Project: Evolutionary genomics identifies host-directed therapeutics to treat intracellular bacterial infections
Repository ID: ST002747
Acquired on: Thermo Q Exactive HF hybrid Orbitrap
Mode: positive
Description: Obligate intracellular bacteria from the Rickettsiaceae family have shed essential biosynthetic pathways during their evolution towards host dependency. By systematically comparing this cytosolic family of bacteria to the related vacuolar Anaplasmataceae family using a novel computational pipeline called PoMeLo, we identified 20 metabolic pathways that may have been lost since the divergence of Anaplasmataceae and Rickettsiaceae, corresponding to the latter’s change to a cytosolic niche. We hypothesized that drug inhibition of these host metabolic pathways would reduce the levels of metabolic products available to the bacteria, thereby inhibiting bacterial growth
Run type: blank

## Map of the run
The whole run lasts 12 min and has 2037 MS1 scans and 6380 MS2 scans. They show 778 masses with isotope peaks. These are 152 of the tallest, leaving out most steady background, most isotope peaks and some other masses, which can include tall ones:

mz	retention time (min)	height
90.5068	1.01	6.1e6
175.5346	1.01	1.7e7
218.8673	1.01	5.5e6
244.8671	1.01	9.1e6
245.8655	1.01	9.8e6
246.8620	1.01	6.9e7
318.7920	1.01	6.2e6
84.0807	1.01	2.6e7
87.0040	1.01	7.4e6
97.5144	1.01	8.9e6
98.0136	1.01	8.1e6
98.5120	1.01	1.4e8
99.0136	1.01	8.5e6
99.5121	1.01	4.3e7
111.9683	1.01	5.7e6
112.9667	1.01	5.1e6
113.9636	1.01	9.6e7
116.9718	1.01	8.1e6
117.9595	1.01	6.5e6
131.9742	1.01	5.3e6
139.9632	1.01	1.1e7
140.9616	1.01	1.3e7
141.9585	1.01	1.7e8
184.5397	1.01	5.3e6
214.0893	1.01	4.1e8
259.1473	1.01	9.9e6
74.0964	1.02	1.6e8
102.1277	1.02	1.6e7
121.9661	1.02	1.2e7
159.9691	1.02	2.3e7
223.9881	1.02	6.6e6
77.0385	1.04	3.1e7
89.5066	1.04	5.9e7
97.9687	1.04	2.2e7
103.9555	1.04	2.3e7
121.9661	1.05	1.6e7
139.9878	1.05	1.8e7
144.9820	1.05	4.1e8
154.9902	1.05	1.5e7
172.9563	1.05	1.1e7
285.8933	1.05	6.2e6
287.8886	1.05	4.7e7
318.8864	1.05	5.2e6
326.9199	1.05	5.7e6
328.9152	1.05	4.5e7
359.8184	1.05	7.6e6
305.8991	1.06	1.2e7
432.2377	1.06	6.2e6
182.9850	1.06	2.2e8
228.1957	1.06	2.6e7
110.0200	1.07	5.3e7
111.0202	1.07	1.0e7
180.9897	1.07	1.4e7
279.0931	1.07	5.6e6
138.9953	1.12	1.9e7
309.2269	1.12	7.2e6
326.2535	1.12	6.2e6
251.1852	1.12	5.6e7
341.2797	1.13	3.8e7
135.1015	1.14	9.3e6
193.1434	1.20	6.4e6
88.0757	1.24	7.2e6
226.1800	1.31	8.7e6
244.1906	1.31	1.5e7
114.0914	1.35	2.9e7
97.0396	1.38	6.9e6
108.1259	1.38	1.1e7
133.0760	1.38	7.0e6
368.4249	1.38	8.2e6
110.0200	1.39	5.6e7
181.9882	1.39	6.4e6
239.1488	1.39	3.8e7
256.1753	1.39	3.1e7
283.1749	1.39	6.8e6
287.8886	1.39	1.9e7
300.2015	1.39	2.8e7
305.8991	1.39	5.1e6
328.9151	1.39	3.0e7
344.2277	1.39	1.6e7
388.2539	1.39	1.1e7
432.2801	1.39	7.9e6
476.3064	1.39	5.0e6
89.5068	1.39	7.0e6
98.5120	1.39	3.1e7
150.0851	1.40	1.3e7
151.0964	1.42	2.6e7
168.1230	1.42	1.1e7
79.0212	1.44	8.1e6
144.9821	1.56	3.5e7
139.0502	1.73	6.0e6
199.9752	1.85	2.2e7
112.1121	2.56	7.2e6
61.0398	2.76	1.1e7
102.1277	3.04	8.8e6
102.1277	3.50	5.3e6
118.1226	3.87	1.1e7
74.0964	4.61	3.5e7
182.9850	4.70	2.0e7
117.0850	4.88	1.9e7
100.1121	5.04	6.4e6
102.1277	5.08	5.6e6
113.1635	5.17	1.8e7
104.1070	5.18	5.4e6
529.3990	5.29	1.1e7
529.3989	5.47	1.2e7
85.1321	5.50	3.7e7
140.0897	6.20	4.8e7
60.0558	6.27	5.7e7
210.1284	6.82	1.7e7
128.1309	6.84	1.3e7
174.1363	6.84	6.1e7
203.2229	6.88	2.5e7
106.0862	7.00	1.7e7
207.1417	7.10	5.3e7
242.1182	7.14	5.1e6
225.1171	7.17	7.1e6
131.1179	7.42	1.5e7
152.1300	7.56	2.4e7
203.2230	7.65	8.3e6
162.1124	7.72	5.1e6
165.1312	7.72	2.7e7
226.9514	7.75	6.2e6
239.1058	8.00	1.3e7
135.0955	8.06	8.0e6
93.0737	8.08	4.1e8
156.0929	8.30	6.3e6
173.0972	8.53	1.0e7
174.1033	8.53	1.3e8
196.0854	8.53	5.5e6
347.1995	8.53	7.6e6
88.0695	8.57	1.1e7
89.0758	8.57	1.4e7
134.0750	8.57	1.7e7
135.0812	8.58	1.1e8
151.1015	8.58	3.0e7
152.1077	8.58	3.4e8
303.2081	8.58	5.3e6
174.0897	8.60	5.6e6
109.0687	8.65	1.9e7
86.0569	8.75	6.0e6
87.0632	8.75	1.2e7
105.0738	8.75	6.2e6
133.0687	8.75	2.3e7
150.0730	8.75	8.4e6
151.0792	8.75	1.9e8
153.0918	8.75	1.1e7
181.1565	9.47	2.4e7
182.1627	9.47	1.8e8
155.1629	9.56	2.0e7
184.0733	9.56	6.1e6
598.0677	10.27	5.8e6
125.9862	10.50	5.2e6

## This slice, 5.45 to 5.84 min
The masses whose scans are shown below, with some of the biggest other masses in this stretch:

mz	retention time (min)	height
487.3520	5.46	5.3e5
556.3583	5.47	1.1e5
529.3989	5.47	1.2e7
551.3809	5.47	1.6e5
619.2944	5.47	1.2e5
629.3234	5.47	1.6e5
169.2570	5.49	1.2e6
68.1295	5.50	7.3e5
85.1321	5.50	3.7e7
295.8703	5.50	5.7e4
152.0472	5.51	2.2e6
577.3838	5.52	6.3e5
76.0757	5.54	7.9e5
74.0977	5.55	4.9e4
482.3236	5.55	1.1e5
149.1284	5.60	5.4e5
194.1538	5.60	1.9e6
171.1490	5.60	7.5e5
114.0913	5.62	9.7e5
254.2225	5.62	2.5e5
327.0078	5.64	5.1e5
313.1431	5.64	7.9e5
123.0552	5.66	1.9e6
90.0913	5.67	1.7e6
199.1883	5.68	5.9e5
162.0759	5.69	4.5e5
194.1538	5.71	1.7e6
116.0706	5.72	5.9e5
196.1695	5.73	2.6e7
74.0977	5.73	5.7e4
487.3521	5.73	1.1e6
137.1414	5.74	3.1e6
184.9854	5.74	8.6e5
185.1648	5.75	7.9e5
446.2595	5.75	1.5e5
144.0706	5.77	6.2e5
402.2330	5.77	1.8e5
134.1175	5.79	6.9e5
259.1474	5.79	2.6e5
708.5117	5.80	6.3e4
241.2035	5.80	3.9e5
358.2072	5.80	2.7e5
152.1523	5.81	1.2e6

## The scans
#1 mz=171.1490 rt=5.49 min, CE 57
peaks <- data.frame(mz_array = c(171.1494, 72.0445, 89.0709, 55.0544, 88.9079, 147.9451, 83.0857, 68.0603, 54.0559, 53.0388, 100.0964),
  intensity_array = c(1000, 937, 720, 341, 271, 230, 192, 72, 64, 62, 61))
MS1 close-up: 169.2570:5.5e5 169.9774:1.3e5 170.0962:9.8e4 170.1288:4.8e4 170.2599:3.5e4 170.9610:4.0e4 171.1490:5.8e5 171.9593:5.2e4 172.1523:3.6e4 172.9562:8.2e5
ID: [M+H]+ of C9H18N2O, probably 3-Cyclohexyl-1,1-dimethylurea, CN(C)C(=O)NC1CCCCC1. Confidence 0.71.
Annotated peaks:
53.0388 = C4H5+
55.0544 = C4H7+
72.0445 = C3H6NO+
83.0857 = C6H11+ (*C1CCCCC1)
89.0709 = C3H9N2O+
171.1494 = C9H19N2O+ (precursor)
Structure candidates for C9H18N2O [M+H]+, most likely first:
3-Cyclohexyl-1,1-dimethylurea, CN(C)C(=O)NC1CCCCC1, p=0.71
none of these, p=0.29

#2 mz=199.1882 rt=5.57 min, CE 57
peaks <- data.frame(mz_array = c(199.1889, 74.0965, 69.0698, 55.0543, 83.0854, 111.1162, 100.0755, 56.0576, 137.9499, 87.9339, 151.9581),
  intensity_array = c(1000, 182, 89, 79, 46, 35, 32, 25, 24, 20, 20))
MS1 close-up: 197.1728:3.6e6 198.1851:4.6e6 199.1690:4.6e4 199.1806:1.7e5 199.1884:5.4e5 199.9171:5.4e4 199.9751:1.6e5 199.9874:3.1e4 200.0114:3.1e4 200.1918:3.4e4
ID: [M+H]+ of C12H23NO; best candidate, uncertain: Azacyclotridecan-2-one, O=C1CCCCCCCCCCCN1. What was isolated is the M+1 isotope of that ion. Confidence 0.56.

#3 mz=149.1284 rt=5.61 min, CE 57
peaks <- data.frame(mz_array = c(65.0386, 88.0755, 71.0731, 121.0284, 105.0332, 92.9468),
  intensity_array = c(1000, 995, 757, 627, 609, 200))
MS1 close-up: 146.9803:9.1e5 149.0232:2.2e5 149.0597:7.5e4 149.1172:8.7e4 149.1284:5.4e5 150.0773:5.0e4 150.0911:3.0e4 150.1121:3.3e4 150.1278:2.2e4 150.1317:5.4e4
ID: Ion formula probably C6H17N2O2+. Confidence 0.65.
Annotated peaks:
65.0386 = C5H5+
88.0755 = C4H10NO+
Structure candidates for C6H16N2O2 [M+H]+, most likely first:
ethylene glycol bis(2-aminoethyl) ether, NCCOCCOCCN, p=0.22
none of these, p=0.78

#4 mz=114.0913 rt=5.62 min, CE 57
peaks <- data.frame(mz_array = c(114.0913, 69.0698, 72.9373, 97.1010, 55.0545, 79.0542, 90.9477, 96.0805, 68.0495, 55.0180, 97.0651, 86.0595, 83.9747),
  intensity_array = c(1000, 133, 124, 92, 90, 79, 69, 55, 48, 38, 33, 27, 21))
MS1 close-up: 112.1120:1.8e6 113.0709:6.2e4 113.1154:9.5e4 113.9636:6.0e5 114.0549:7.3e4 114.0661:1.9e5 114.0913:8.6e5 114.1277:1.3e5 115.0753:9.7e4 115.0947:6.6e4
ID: [M+H]+ of C6H11NO; best candidate, uncertain: Caprolactam, OC1=NCCCCC1. Confidence 0.68. The spectrum may be mixed.
Annotated peaks:
55.0180 = C3H3O+
55.0545 = C4H7+
68.0495 = C4H6N+
69.0698 = C5H9+
79.0542 = C6H7+
86.0595 = C4H8NO+
96.0805 = C6H10N+
97.0651 = C6H9O+
114.0913 = C6H12NO+ (precursor)
Structure candidates, most likely first:
Caprolactam, OC1=NCCCCC1 as [M+H]+, p=0.68
Aminocaproic acid, NCCCCCC(=O)O as [M+H-H2O]+, p=0.04
none of these, p=0.28

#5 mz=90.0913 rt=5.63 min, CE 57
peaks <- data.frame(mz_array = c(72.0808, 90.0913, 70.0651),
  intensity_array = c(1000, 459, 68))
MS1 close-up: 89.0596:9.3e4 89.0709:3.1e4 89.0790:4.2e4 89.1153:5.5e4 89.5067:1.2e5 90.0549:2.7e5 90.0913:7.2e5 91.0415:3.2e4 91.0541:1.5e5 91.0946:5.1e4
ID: [M+H]+ of C4H11NO, probably Dimethylethanolamine, CN(C)CCO. Confidence 0.77. Class: Organonitrogen compounds.
Annotated peaks:
72.0808 = C4H10N+
90.0913 = C4H12NO+ (precursor)
Structure candidates for C4H11NO [M+H]+, most likely first:
Dimethylethanolamine, CN(C)CCO, p=0.77
none of these, p=0.23

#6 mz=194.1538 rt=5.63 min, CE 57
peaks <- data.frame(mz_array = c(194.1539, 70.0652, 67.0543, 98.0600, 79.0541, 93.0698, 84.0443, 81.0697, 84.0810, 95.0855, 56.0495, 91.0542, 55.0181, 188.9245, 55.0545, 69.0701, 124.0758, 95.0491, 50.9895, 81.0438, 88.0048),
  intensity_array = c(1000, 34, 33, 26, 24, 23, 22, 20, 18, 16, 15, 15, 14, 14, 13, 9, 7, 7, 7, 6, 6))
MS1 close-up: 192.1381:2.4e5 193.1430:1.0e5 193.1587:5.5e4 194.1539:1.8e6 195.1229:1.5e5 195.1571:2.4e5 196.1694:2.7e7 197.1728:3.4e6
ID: Ion C12H20NO+, likely [M+H]+ of C12H19NO; structure open. Confidence 0.85.
Annotated peaks:
55.0181 = C3H3O+
55.0545 = C4H7+
56.0495 = C3H6N+
67.0543 = C5H7+
69.0701 = C5H9+
70.0652 = C4H8N+
79.0541 = C6H7+
81.0697 = C6H9+
84.0443 = C4H6NO+
84.0810 = C5H10N+
91.0542 = C7H7+
93.0698 = C7H9+
95.0491 = C6H7O+
95.0855 = C7H11+
98.0600 = C5H8NO+
124.0758 = C7H10NO+
194.1539 = C12H20NO+ (precursor)
Structure candidates for C12H19NO [M+H]+, most likely first:
1-azatricyclo[7.3.1.05,13]tridecan-2-one, O=C1CCC2CCCC3CCCN1C32, p=0.15
4-methyl-9-azatricyclo[7.3.0.03,5]dodecan-8-one, CC1C2CCC(=O)N3CCCC3CC12, p=0.06
C=CCC1CCCC(=O)N2CCCC12, p=0.05
none of these, p=0.74

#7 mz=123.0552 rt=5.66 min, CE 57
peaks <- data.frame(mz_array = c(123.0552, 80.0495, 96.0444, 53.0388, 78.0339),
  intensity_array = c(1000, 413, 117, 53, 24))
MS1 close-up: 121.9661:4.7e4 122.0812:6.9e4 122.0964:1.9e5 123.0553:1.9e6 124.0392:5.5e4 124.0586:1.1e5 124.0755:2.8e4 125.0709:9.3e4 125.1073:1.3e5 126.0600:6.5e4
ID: Neutral formula C6H6N2O ([M+H]+); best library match Nicotinamide, SMILES NC(=O)c1cccnc1. Belongs to Organoheterocyclic compounds / Pyridines and derivatives.
Annotated peaks:
53.0388 = C4H5+
78.0339 = C5H4N+
80.0495 = C5H6N+
96.0444 = C5H6NO+
123.0552 = C6H7N2O+ (precursor)

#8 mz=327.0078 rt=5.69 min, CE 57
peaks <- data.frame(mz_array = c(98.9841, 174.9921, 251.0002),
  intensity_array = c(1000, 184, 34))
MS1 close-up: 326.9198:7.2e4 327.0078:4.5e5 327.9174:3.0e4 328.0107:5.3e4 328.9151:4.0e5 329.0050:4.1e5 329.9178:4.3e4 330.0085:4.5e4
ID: Ion formula probably C9H19Cl3O4P+. Confidence 0.88. Class: Organic phosphoric acids and derivatives.

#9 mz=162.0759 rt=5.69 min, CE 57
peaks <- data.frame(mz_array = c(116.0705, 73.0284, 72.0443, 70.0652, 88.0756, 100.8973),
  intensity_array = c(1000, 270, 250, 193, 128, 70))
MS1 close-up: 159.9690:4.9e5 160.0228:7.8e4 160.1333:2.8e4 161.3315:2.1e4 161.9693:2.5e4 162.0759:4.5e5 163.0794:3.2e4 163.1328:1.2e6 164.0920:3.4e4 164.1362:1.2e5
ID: Ion C6H12NO4+, likely [M+H]+ of C6H11NO4; structure open. Confidence 0.90. Class: Carboxylic acids and derivatives.
Annotated peaks:
70.0652 = C4H8N+
72.0443 = C3H6NO+
73.0284 = C3H5O2+
88.0756 = C4H10NO+
116.0705 = C5H10NO2+

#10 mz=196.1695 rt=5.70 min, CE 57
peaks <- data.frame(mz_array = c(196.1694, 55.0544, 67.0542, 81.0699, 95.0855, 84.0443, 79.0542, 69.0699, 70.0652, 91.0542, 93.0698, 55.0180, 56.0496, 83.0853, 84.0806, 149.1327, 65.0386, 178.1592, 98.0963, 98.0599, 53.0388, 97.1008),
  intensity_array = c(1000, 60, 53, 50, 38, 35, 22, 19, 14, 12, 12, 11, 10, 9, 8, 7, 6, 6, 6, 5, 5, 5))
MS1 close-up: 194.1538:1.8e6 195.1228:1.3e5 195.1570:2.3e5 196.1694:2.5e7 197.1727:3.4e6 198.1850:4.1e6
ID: Ion C12H22NO+, likely [M+H]+ of C12H21NO; structure open. Confidence 0.75.
Annotated peaks:
53.0388 = C4H5+
55.0180 = C3H3O+
55.0544 = C4H7+
56.0496 = C3H6N+
65.0386 = C5H5+
67.0542 = C5H7+
69.0699 = C5H9+
70.0652 = C4H8N+
79.0542 = C6H7+
81.0699 = C6H9+
83.0853 = C6H11+
84.0443 = C4H6NO+
84.0806 = C5H10N+
91.0542 = C7H7+
93.0698 = C7H9+
95.0855 = C7H11+
97.1008 = C7H13+
98.0599 = C5H8NO+
98.0963 = C6H12N+
149.1327 = C11H17+
178.1592 = C12H20N+
196.1694 = C12H22NO+ (precursor)
Structure candidates for C12H21NO [M+H]+, most likely first:
5-[(E)-oct-1-enyl]pyrrolidin-2-one, CCCCCCC=CC1CCC(=O)N1, p=0.16
none of these, p=0.84

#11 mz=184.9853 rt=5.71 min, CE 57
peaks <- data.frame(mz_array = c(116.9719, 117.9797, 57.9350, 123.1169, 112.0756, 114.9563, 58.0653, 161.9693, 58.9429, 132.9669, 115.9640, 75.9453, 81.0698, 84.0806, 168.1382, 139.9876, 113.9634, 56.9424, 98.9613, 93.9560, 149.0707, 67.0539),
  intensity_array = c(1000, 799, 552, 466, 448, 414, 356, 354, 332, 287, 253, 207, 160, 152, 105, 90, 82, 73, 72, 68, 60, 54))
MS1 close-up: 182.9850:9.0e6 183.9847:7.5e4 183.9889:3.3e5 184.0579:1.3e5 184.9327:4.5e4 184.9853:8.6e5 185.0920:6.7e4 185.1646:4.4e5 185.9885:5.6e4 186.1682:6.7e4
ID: Likely inorganic or metal-containing ion. Confidence 0.65.

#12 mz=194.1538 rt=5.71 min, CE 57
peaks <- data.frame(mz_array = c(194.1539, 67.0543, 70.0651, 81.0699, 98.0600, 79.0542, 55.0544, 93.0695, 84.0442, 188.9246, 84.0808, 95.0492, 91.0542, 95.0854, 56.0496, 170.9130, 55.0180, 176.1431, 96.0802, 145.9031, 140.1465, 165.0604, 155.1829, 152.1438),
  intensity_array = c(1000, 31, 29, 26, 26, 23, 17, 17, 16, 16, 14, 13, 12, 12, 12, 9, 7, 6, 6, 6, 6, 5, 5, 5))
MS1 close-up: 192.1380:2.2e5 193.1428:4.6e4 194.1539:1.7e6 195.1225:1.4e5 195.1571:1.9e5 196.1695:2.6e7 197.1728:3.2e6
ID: Ion C12H20NO+, likely [M+H]+ of C12H19NO; structure open. Confidence 0.84.
Annotated peaks:
55.0180 = C3H3O+
55.0544 = C4H7+
56.0496 = C3H6N+
67.0543 = C5H7+
70.0651 = C4H8N+
79.0542 = C6H7+
81.0699 = C6H9+
84.0442 = C4H6NO+
84.0808 = C5H10N+
91.0542 = C7H7+
93.0695 = C7H9+
95.0492 = C6H7O+
95.0854 = C7H11+
96.0802 = C6H10N+
98.0600 = C5H8NO+
152.1438 = C10H18N+
176.1431 = C12H18N+
194.1539 = C12H20NO+ (precursor)
Structure candidates for C12H19NO [M+H]+, most likely first:
1-azatricyclo[7.3.1.05,13]tridecan-2-one, O=C1CCC2CCCC3CCCN1C32, p=0.15
4-methyl-9-azatricyclo[7.3.0.03,5]dodecan-8-one, CC1C2CCC(=O)N3CCCC3CC12, p=0.06
C=CCC1CCCC(=O)N2CCCC12, p=0.05
none of these, p=0.74

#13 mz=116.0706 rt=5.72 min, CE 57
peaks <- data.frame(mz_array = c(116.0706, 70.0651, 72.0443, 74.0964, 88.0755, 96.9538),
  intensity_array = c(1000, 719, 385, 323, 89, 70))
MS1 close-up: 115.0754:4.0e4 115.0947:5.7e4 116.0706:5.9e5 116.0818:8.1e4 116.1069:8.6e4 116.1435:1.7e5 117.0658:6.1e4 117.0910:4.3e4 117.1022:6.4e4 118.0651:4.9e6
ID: Ion C5H10NO2+, likely [M+H]+ of C5H9NO2; structure open. Confidence 0.92. Class: Carboxylic acids and derivatives.
Annotated peaks:
70.0651 = C4H8N+
72.0443 = C3H6NO+
88.0755 = C4H10NO+
116.0706 = C5H10NO2+ (precursor)
Structure candidates for C5H9NO2 [M+H]+, most likely first:
Proline, O=C(O)C1CCCN1, p=0.17
none of these, p=0.83

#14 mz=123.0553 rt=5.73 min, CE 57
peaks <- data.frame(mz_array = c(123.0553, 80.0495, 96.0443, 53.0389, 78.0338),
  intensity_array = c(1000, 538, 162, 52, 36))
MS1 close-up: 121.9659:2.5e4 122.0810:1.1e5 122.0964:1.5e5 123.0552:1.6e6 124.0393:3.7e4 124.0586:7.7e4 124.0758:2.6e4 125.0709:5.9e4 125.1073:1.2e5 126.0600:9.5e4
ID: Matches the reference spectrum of Nicotinamide. Formula C6H6N2O, ion [M+H]+, structure NC(=O)c1cccnc1. The spectrum does not separate it from Isonicotinamide (NC(=O)c1ccncc1). (Organoheterocyclic compounds > Pyridines and derivatives).
Annotated peaks:
53.0389 = C4H5+
78.0338 = C5H4N+
80.0495 = C5H6N+
96.0443 = C5H6NO+
123.0553 = C6H7N2O+ (precursor)

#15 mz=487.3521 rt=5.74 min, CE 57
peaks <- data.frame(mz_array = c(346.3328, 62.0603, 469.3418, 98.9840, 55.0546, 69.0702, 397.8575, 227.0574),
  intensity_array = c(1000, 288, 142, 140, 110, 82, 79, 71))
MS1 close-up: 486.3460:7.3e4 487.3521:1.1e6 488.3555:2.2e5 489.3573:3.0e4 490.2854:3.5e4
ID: Losses from the precursor: H2O to 469.3418, C2H8NO4P to 346.3328. By mass alone: 69.0702 C5H9+, 62.0603 C2H8NO+, 55.0546 C4H7+. Formula: undetermined. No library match.

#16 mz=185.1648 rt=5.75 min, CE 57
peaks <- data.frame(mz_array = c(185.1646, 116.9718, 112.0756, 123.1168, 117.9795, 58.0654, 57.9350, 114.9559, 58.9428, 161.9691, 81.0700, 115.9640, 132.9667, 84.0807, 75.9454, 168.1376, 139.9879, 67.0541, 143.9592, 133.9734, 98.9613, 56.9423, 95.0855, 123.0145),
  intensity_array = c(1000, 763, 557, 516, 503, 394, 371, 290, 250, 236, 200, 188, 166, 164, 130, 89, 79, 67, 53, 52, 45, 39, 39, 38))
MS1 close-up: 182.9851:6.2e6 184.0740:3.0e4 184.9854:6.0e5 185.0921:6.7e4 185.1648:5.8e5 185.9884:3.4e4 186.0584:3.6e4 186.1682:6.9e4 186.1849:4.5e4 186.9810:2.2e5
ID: Composition C10H21N2O+; not identified further. Some main peaks are unassigned, so the spectrum may be mixed. The spectrum may be mixed.

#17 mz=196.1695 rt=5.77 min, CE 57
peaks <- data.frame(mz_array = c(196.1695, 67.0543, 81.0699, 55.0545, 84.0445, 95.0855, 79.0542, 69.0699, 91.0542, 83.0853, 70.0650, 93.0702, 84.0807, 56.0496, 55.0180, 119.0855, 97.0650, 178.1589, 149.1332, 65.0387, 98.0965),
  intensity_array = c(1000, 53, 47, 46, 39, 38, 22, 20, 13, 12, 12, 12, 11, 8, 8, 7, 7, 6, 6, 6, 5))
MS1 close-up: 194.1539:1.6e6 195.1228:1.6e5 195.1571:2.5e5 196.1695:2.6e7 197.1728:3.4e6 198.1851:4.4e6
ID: Ion C12H22NO+, likely [M+H]+ of C12H21NO; structure open. Confidence 0.75.
Annotated peaks:
55.0180 = C3H3O+
55.0545 = C4H7+
56.0496 = C3H6N+
65.0387 = C5H5+
67.0543 = C5H7+
69.0699 = C5H9+
70.0650 = C4H8N+
79.0542 = C6H7+
81.0699 = C6H9+
83.0853 = C6H11+
84.0445 = C4H6NO+
84.0807 = C5H10N+
91.0542 = C7H7+
93.0702 = C7H9+
95.0855 = C7H11+
97.0650 = C6H9O+
98.0965 = C6H12N+
119.0855 = C9H11+
149.1332 = C11H17+
178.1589 = C12H20N+
196.1695 = C12H22NO+ (precursor)
Structure candidates for C12H21NO [M+H]+, most likely first:
5-[(E)-oct-1-enyl]pyrrolidin-2-one, CCCCCCC=CC1CCC(=O)N1, p=0.16
none of these, p=0.84

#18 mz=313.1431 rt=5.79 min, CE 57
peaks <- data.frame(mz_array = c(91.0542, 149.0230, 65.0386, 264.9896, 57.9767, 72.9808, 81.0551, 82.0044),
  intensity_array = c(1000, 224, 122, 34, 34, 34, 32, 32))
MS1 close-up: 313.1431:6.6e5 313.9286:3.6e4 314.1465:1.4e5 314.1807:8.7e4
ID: Composition C19H21O4+; not identified further. Confidence 1.00. Class: Benzene and substituted derivatives.
Annotated peaks:
65.0386 = C5H5+
91.0542 = C7H7+
149.0230 = C8H5O3+

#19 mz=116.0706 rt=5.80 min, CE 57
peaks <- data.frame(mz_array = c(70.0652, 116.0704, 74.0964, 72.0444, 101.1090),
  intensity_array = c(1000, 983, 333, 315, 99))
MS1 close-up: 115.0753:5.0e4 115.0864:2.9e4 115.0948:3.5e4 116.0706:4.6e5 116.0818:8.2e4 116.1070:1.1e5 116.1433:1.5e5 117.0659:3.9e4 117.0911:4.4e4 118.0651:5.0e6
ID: Ion C5H10NO2+, likely [M+H]+ of C5H9NO2; structure open. Confidence 0.94. Class: Carboxylic acids and derivatives.
Annotated peaks:
70.0652 = C4H8N+
72.0444 = C3H6NO+
116.0704 = C5H10NO2+ (precursor)
Structure candidates for C5H9NO2 [M+H]+, most likely first:
Proline, O=C(O)C1CCCN1, p=0.41
none of these, p=0.59

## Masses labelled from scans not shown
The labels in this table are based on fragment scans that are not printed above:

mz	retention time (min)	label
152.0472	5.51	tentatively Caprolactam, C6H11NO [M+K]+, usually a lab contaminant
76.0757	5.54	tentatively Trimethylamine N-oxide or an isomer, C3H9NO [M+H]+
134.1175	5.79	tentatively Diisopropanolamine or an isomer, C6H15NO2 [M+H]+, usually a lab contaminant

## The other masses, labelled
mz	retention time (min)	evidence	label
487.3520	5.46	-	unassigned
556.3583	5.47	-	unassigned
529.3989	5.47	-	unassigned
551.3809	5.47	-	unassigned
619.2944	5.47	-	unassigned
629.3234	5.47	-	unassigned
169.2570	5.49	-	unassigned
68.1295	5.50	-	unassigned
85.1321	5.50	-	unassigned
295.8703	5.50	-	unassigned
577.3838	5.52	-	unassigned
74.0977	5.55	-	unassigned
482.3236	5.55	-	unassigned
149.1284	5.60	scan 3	tentatively C6H17N2O2+
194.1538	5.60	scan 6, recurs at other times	probably C12H19NO [M+H]+ (perhaps background, or a peak's tail)
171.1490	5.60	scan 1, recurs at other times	likely 3-Cyclohexyl-1,1-dimethylurea, C9H18N2O [M+H]+ (perhaps background, or a peak's tail)
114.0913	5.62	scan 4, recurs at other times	tentatively Caprolactam, C6H11NO [M+H]+ (the spectrum may be mixed), usually a lab contaminant (perhaps background, or a peak's tail)
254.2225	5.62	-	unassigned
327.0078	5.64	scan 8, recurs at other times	tentatively C9H19Cl3O4P+ (perhaps background, or a peak's tail)
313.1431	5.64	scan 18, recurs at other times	C19H21O4+ (perhaps background, or a peak's tail)
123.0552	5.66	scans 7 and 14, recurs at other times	putatively Nicotinamide, C6H6N2O [M+H]+ (perhaps background, or a peak's tail)
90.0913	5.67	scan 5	likely Dimethylethanolamine, C4H11NO [M+H]+
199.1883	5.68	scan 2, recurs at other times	perhaps an isotope peak of C12H24NO+ (perhaps background, or a peak's tail)
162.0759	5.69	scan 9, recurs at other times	probably C6H11NO4 [M+H]+ (perhaps background, or a peak's tail)
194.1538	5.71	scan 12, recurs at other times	probably C12H19NO [M+H]+ (perhaps background, or a peak's tail)
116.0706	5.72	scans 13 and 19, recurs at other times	probably C5H9NO2 [M+H]+ (perhaps background, or a peak's tail)
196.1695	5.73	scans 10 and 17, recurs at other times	probably C12H21NO [M+H]+ (perhaps background, or a peak's tail)
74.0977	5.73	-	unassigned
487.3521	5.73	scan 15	unassigned
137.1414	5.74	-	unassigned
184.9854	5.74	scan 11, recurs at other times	probably an inorganic or metal-containing ion (perhaps background, or a peak's tail)
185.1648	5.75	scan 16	probably C10H21N2O+ (the spectrum may be mixed)
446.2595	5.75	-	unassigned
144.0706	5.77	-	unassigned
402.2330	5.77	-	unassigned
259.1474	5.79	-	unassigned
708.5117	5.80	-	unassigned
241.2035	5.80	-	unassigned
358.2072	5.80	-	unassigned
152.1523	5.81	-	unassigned